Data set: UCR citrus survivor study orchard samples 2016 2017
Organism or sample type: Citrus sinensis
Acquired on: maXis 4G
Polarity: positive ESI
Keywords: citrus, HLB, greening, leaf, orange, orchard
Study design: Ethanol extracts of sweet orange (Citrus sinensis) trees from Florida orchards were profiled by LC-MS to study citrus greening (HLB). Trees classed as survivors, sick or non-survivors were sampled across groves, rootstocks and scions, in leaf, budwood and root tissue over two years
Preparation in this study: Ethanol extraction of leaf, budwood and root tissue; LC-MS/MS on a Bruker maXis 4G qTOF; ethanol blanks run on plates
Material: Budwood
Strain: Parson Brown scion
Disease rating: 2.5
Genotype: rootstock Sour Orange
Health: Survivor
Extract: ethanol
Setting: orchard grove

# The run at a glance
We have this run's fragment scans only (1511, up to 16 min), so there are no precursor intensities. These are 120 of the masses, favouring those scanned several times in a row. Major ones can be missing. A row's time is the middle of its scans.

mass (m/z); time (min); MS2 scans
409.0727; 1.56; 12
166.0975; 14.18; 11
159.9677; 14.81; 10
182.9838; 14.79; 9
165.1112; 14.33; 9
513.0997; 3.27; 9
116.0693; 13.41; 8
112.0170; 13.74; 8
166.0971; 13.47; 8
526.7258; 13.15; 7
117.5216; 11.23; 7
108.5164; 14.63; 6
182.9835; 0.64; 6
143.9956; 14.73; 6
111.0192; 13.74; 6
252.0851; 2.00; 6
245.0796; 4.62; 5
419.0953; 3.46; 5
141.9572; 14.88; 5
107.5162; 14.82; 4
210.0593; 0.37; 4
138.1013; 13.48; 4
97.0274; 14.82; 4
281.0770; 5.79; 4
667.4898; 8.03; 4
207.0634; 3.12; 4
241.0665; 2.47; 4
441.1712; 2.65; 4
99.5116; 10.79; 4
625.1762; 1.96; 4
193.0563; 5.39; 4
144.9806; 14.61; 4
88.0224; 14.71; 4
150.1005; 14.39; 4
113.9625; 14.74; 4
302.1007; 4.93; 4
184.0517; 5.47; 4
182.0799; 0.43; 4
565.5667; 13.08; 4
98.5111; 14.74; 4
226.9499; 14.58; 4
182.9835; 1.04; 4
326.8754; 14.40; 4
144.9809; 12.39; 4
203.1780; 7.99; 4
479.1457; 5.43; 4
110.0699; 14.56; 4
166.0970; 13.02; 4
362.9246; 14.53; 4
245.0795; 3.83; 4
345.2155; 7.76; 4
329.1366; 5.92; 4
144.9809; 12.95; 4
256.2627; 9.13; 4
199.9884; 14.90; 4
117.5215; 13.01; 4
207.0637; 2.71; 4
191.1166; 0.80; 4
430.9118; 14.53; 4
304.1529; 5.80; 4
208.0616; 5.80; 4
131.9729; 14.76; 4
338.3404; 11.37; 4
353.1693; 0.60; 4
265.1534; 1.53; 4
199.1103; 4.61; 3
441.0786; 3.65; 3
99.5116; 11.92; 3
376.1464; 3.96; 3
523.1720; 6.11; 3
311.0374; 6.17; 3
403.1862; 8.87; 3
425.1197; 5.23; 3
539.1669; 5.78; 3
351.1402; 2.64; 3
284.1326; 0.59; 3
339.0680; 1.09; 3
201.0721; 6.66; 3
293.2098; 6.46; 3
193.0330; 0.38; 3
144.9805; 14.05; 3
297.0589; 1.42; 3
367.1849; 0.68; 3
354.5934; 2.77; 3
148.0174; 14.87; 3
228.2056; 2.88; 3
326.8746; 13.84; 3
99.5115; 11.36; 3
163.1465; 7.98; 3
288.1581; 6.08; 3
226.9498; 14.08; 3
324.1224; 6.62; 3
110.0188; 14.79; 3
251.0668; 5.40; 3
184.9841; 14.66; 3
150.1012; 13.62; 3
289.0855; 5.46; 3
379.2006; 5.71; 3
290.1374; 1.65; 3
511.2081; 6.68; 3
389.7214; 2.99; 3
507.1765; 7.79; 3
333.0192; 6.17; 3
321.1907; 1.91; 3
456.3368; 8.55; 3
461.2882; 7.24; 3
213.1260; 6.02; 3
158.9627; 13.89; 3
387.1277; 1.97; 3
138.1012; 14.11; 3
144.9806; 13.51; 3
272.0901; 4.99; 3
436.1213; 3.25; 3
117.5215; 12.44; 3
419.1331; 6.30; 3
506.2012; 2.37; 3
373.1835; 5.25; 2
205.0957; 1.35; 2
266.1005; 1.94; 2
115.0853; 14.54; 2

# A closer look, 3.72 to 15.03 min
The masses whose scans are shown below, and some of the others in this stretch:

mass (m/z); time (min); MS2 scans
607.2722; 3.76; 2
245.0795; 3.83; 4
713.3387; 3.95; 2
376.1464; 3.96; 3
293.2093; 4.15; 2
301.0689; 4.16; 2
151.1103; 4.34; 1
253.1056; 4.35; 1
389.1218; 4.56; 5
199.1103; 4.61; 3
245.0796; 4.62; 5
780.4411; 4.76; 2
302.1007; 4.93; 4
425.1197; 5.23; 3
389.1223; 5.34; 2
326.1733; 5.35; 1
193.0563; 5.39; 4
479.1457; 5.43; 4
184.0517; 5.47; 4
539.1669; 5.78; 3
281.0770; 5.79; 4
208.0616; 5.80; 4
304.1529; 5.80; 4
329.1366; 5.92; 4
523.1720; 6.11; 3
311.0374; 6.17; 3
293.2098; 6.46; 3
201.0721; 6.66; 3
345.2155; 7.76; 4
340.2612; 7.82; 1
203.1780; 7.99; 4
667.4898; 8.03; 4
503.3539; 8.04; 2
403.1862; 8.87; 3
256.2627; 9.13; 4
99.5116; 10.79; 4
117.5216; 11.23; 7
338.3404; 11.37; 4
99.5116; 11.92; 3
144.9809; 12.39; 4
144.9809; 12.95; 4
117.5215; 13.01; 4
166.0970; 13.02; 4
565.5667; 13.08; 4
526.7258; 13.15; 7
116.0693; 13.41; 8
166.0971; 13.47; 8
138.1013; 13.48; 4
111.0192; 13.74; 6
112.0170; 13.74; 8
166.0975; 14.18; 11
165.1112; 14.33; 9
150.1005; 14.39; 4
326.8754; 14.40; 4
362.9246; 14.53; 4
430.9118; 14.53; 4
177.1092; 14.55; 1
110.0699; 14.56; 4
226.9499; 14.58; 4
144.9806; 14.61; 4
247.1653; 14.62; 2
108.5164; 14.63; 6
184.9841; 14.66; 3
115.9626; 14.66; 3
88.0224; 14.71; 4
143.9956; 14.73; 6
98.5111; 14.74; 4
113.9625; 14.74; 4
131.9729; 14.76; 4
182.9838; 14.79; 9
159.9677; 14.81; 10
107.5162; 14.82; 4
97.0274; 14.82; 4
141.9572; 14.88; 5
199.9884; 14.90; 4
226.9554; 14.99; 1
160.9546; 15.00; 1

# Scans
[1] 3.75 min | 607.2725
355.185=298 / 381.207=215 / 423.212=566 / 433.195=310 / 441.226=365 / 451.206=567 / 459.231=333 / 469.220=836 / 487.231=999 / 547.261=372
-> Ion C31H43O12+, likely [M+H]+ of C31H42O12; structure open. Confidence 0.91.
Peak formulas, by exact mass: m/z 355.185 C22H27O4+; m/z 381.207 C17H33O9+; m/z 423.212 C26H31O5+; m/z 441.226 C26H33O6+; m/z 459.231 C26H35O7+; m/z 469.220 C27H33O7+; m/z 487.231 C27H35O8+

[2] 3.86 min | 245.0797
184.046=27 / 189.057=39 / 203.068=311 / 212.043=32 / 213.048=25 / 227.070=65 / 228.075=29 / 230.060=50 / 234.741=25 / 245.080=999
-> Ion formula C14H13O4+; adduct and structure open. Confidence 0.91.
Peak formulas, by exact mass: m/z 203.068 C12H11O3+ (loss of C2H2O); m/z 227.070 C14H11O3+ (loss of H2O); m/z 245.080 C14H13O4+ precursor

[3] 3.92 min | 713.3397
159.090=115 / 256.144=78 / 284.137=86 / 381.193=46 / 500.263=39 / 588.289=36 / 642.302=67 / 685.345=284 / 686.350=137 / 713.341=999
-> Ion C37H45N8O7+, likely [M+H]+ of C37H44N8O7; structure open. Confidence 0.97.
Ranked candidates for C37H44N8O7 [M+H]+: CC1NC(=O)CNC(=O)CNC(=O)C(Cc2ccccc2)NC(=O)C(Cc2c[nH]c3ccccc23)NC(=O)C2CCCN2C(=O)C2CCCN2C1=O (in silico): 0.21; something else: 0.79
Peak formulas, by exact mass: m/z 159.090 C10H11N2+; m/z 284.137 C16H18N3O2+; m/z 642.302 C34H40N7O6+ (loss of C3H5NO); m/z 685.345 C36H45N8O6+ (loss of CO); m/z 713.341 C37H45N8O7+ precursor

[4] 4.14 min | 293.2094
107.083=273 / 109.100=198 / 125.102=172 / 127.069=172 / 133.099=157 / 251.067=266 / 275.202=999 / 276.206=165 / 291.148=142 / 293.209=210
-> Ion formula C18H29O3+; adduct and structure open. A better scan would help confirm this. Much of the strong signal is not assigned to this ion.

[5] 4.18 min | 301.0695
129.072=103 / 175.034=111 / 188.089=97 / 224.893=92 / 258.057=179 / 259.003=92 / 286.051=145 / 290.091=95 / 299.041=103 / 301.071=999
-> Tentative composition C16H13O6+.

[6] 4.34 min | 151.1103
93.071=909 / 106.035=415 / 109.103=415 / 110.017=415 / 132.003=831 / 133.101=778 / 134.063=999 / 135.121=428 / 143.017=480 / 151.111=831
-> Tentative composition C10H15O+. A better scan would help confirm this.

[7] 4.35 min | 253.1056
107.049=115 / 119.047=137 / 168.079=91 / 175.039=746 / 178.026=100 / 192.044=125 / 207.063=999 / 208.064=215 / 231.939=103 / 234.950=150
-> Tentative composition C13H17O5+. Confidence 0.59.
Ranked candidates for C13H16O5 [M+H]+: ethyl (E)-3-(4-hydroxy-3,5-dimethoxyphenyl)prop-2-enoate, CCOC(=O)C=Cc1cc(OC)c(O)c(OC)c1: 0.38; ethyl 3-(3-hydroxy-2,4-dimethoxyphenyl)prop-2-enoate, CCOC(=O)C=Cc1ccc(OC)c(O)c1OC: 0.03; something else: 0.59
Peak formulas, by exact mass: m/z 107.049 C7H7O+; m/z 119.047 C8H7O+; m/z 175.039 C10H7O3+; m/z 207.063 C11H11O4+ (loss of C2H6O)

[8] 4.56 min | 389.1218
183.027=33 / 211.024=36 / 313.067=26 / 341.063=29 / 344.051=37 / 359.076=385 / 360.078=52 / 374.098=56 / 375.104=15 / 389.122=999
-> Ion C20H21O8+, likely [M+H]+ of C20H20O8; structure open. Confidence 0.97.
Peak formulas, by exact mass: m/z 183.027 C8H7O5+; m/z 313.067 C17H13O6+ (loss of C3H8O2); m/z 341.063 C18H13O7+; m/z 359.076 C18H15O8+ (loss of C2H6); m/z 389.122 C20H21O8+ precursor

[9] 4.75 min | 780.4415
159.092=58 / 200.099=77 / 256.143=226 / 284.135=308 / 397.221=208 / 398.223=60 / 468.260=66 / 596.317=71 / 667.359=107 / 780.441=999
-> Ion C39H58N9O8+, likely [M+H]+ of C39H57N9O8; structure open. Confidence 0.95. Likely class: Carboxylic acids and derivatives.
Peak formulas, by exact mass: m/z 159.092 C10H11N2+; m/z 256.143 C15H18N3O+; m/z 667.359 C38H47N6O5+; m/z 780.441 C39H58N9O8+ precursor

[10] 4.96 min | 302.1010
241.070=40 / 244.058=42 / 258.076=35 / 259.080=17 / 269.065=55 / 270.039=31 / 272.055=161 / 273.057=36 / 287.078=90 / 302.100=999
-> Ion C16H16NO5+, likely [M+H]+ of C16H15NO5; structure open. Confidence 0.93. Likely class: Quinolines and derivatives.
Peak formulas, by exact mass: m/z 244.058 C13H10NO4+ (loss of C3H6O); m/z 258.076 C14H12NO4+ (loss of C2H4O); m/z 272.055 C14H10NO5+ (loss of C2H6); m/z 302.100 C16H16NO5+ precursor

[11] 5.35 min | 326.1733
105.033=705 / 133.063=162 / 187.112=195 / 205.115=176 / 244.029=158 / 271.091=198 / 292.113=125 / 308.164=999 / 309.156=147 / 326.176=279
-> Tentative composition C20H24NO3+. Confidence 0.60.
Ranked candidates for C20H23NO3 [M+H]+: CCN1CCOC(O)(c2ccccc2)C1CC(=O)c1ccccc1: 0.15; C=C1CC23CC4(O)C5C6(C)CC(=O)CC57C(C2C(=O)C1CC37)N4C6: 0.08; something else: 0.77
Peak formulas, by exact mass: m/z 105.033 C7H5O+; m/z 133.063 C9H9O+; m/z 308.164 C20H22NO2+ (loss of H2O); m/z 326.176 C20H24NO3+ precursor

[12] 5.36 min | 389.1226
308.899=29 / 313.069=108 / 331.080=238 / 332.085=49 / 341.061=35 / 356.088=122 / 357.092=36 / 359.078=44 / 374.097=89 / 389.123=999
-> Ion formula C20H21O8+; adduct and structure open. Confidence 1.00.
Peak formulas, by exact mass: m/z 313.069 C17H13O6+ (loss of C3H8O2); m/z 331.080 C17H15O7+ (loss of C3H6O); m/z 341.061 C18H13O7+; m/z 389.123 C20H21O8+ precursor

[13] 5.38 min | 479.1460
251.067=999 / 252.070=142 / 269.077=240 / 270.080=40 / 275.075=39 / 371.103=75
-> Ion formula C28H24NaO6+; adduct and structure open. Confidence 0.99. Likely class: Coumarins and derivatives.

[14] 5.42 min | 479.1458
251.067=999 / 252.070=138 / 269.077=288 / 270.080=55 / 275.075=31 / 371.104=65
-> Ion formula C28H24NaO6+; adduct and structure open. Confidence 0.99.

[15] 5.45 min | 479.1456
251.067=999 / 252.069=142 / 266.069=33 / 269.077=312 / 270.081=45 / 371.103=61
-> Ion formula C28H24NaO6+; adduct and structure open. Confidence 0.99.

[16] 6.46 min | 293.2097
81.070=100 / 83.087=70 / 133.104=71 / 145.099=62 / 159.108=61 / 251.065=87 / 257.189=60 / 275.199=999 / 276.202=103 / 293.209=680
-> Ion formula C18H29O3+; adduct and structure open. Confidence 0.98.
Peak formulas, by exact mass: m/z 81.070 C6H9+; m/z 145.099 C11H13+; m/z 257.189 C18H25O+ (loss of 2 H2O); m/z 275.199 C18H27O2+ (loss of H2O); m/z 293.209 C18H29O3+ precursor

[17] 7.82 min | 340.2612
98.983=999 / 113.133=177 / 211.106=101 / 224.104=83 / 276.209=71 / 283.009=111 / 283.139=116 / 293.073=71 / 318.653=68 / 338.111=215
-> Tentative composition C16H39NO4P+. Confidence 0.68.
Peak formulas, by exact mass: m/z 98.983 H4O4P+; m/z 113.133 C8H17+; m/z 211.106 C8H20O4P+

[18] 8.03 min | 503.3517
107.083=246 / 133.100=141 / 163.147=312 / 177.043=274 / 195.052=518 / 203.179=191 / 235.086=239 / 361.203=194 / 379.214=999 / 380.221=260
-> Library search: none. Formula: undetermined.

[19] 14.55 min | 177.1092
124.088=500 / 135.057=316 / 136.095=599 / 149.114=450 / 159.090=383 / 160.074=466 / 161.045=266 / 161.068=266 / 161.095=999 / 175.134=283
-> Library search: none. Formula: undetermined. Neutral losses: CO to 149.114. By mass alone: 136.095 C5H14NO3+.

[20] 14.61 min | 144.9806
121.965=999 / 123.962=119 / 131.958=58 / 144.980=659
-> Reads as inorganic or metal-containing ion. Confidence 0.80.

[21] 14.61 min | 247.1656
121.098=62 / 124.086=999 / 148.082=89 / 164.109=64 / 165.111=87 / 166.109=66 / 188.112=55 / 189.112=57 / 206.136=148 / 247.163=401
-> Tentative composition C12H19N6+. A better scan would help confirm this. Confidence 0.90.
Peak formulas, by exact mass: m/z 124.086 C6H10N3+; m/z 166.109 C7H12N5+ (loss of C5H7N); m/z 189.112 C10H13N4+ (loss of C2H6N2); m/z 247.163 C12H19N6+ precursor

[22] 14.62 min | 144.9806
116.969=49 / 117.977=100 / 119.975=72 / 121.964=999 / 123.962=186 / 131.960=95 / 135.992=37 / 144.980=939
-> Reads as inorganic or metal-containing ion. Confidence 0.80.

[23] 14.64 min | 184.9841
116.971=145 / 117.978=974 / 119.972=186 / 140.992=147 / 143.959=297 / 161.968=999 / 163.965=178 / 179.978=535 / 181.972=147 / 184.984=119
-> Reads as inorganic or metal-containing ion. Confidence 0.80.

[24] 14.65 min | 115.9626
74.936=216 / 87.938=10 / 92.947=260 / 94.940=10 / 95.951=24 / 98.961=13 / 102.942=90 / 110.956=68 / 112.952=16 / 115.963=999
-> Reads as inorganic or metal-containing ion. Confidence 0.80.

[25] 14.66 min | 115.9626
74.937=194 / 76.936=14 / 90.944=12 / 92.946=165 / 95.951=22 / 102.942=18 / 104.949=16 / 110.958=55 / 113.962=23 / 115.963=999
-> Reads as inorganic or metal-containing ion. A better scan would help confirm this. Confidence 0.73.

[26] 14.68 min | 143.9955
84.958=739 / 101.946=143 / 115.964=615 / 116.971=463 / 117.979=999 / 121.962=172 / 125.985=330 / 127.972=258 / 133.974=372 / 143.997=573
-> Reads as inorganic or metal-containing ion. Confidence 0.80.

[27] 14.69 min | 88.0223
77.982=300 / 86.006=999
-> Ion formula C3H6NS+; adduct and structure open. A better scan would help confirm this.

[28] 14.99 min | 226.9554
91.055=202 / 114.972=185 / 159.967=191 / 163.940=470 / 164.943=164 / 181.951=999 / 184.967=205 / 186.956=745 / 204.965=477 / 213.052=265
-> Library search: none. Formula: undetermined.

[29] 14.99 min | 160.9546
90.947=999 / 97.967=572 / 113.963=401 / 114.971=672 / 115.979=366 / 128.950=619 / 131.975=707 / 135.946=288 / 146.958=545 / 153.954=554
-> Reads as metal adduct ion. Confidence 0.78.

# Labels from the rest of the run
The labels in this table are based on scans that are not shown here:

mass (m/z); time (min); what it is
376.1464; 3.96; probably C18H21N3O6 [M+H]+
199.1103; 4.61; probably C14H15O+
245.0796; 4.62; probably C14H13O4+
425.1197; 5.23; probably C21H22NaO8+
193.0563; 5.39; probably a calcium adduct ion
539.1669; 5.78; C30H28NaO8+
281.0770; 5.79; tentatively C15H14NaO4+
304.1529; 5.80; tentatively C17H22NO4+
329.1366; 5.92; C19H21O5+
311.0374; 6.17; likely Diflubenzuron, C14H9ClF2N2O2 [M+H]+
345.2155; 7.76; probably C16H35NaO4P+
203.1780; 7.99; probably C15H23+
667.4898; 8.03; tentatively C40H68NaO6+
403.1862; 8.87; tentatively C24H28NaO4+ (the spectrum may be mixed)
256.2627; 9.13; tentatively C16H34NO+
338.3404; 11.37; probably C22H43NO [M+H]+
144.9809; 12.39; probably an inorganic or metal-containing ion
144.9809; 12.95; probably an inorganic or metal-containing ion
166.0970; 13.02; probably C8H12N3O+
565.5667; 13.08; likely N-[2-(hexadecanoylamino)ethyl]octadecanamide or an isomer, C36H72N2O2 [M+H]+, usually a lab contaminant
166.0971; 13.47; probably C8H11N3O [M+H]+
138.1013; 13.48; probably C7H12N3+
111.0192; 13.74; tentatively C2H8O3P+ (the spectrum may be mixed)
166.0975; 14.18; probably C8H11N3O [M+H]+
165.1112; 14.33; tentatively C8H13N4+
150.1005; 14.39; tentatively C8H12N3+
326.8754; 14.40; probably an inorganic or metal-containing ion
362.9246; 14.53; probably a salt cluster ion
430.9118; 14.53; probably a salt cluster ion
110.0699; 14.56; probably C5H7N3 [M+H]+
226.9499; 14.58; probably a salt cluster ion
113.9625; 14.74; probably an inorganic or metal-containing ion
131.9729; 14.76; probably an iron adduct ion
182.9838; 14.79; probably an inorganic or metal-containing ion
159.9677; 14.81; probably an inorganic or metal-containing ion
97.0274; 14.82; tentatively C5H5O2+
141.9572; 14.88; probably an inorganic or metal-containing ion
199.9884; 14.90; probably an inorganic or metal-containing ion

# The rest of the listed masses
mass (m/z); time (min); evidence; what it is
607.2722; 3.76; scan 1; probably C31H42O12 [M+H]+
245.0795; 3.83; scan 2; C14H13O4+
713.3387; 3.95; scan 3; probably C37H44N8O7 [M+H]+
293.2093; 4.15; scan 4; probably C18H29O3+ (the spectrum may be mixed)
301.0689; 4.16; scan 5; tentatively C16H13O6+
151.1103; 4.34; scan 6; tentatively C10H15O+
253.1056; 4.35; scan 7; tentatively C13H17O5+
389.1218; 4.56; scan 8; probably C20H20O8 [M+H]+
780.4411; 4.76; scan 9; probably C39H57N9O8 [M+H]+
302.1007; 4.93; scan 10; probably C16H15NO5 [M+H]+
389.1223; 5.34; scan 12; C20H21O8+
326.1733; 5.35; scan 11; tentatively C20H24NO3+
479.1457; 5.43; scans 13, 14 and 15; C28H24NaO6+
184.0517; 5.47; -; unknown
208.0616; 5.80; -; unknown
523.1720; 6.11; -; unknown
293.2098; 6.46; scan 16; C18H29O3+
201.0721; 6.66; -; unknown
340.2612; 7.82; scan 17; tentatively C16H39NO4P+
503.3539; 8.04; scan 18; unknown
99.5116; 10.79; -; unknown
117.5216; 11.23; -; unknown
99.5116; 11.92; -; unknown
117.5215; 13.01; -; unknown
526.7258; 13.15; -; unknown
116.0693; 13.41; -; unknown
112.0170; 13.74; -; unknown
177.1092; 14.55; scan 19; unknown
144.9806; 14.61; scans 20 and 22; probably an inorganic or metal-containing ion
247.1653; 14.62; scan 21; tentatively C12H19N6+
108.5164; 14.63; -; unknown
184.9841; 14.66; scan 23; probably an inorganic or metal-containing ion
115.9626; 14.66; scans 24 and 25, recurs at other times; probably an inorganic or metal-containing ion (perhaps background, or a peak's tail)
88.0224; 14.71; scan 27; probably C3H6NS+
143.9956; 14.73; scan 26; probably an inorganic or metal-containing ion
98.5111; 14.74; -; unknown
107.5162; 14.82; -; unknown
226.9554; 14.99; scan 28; unknown
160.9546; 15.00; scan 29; probably a metal adduct ion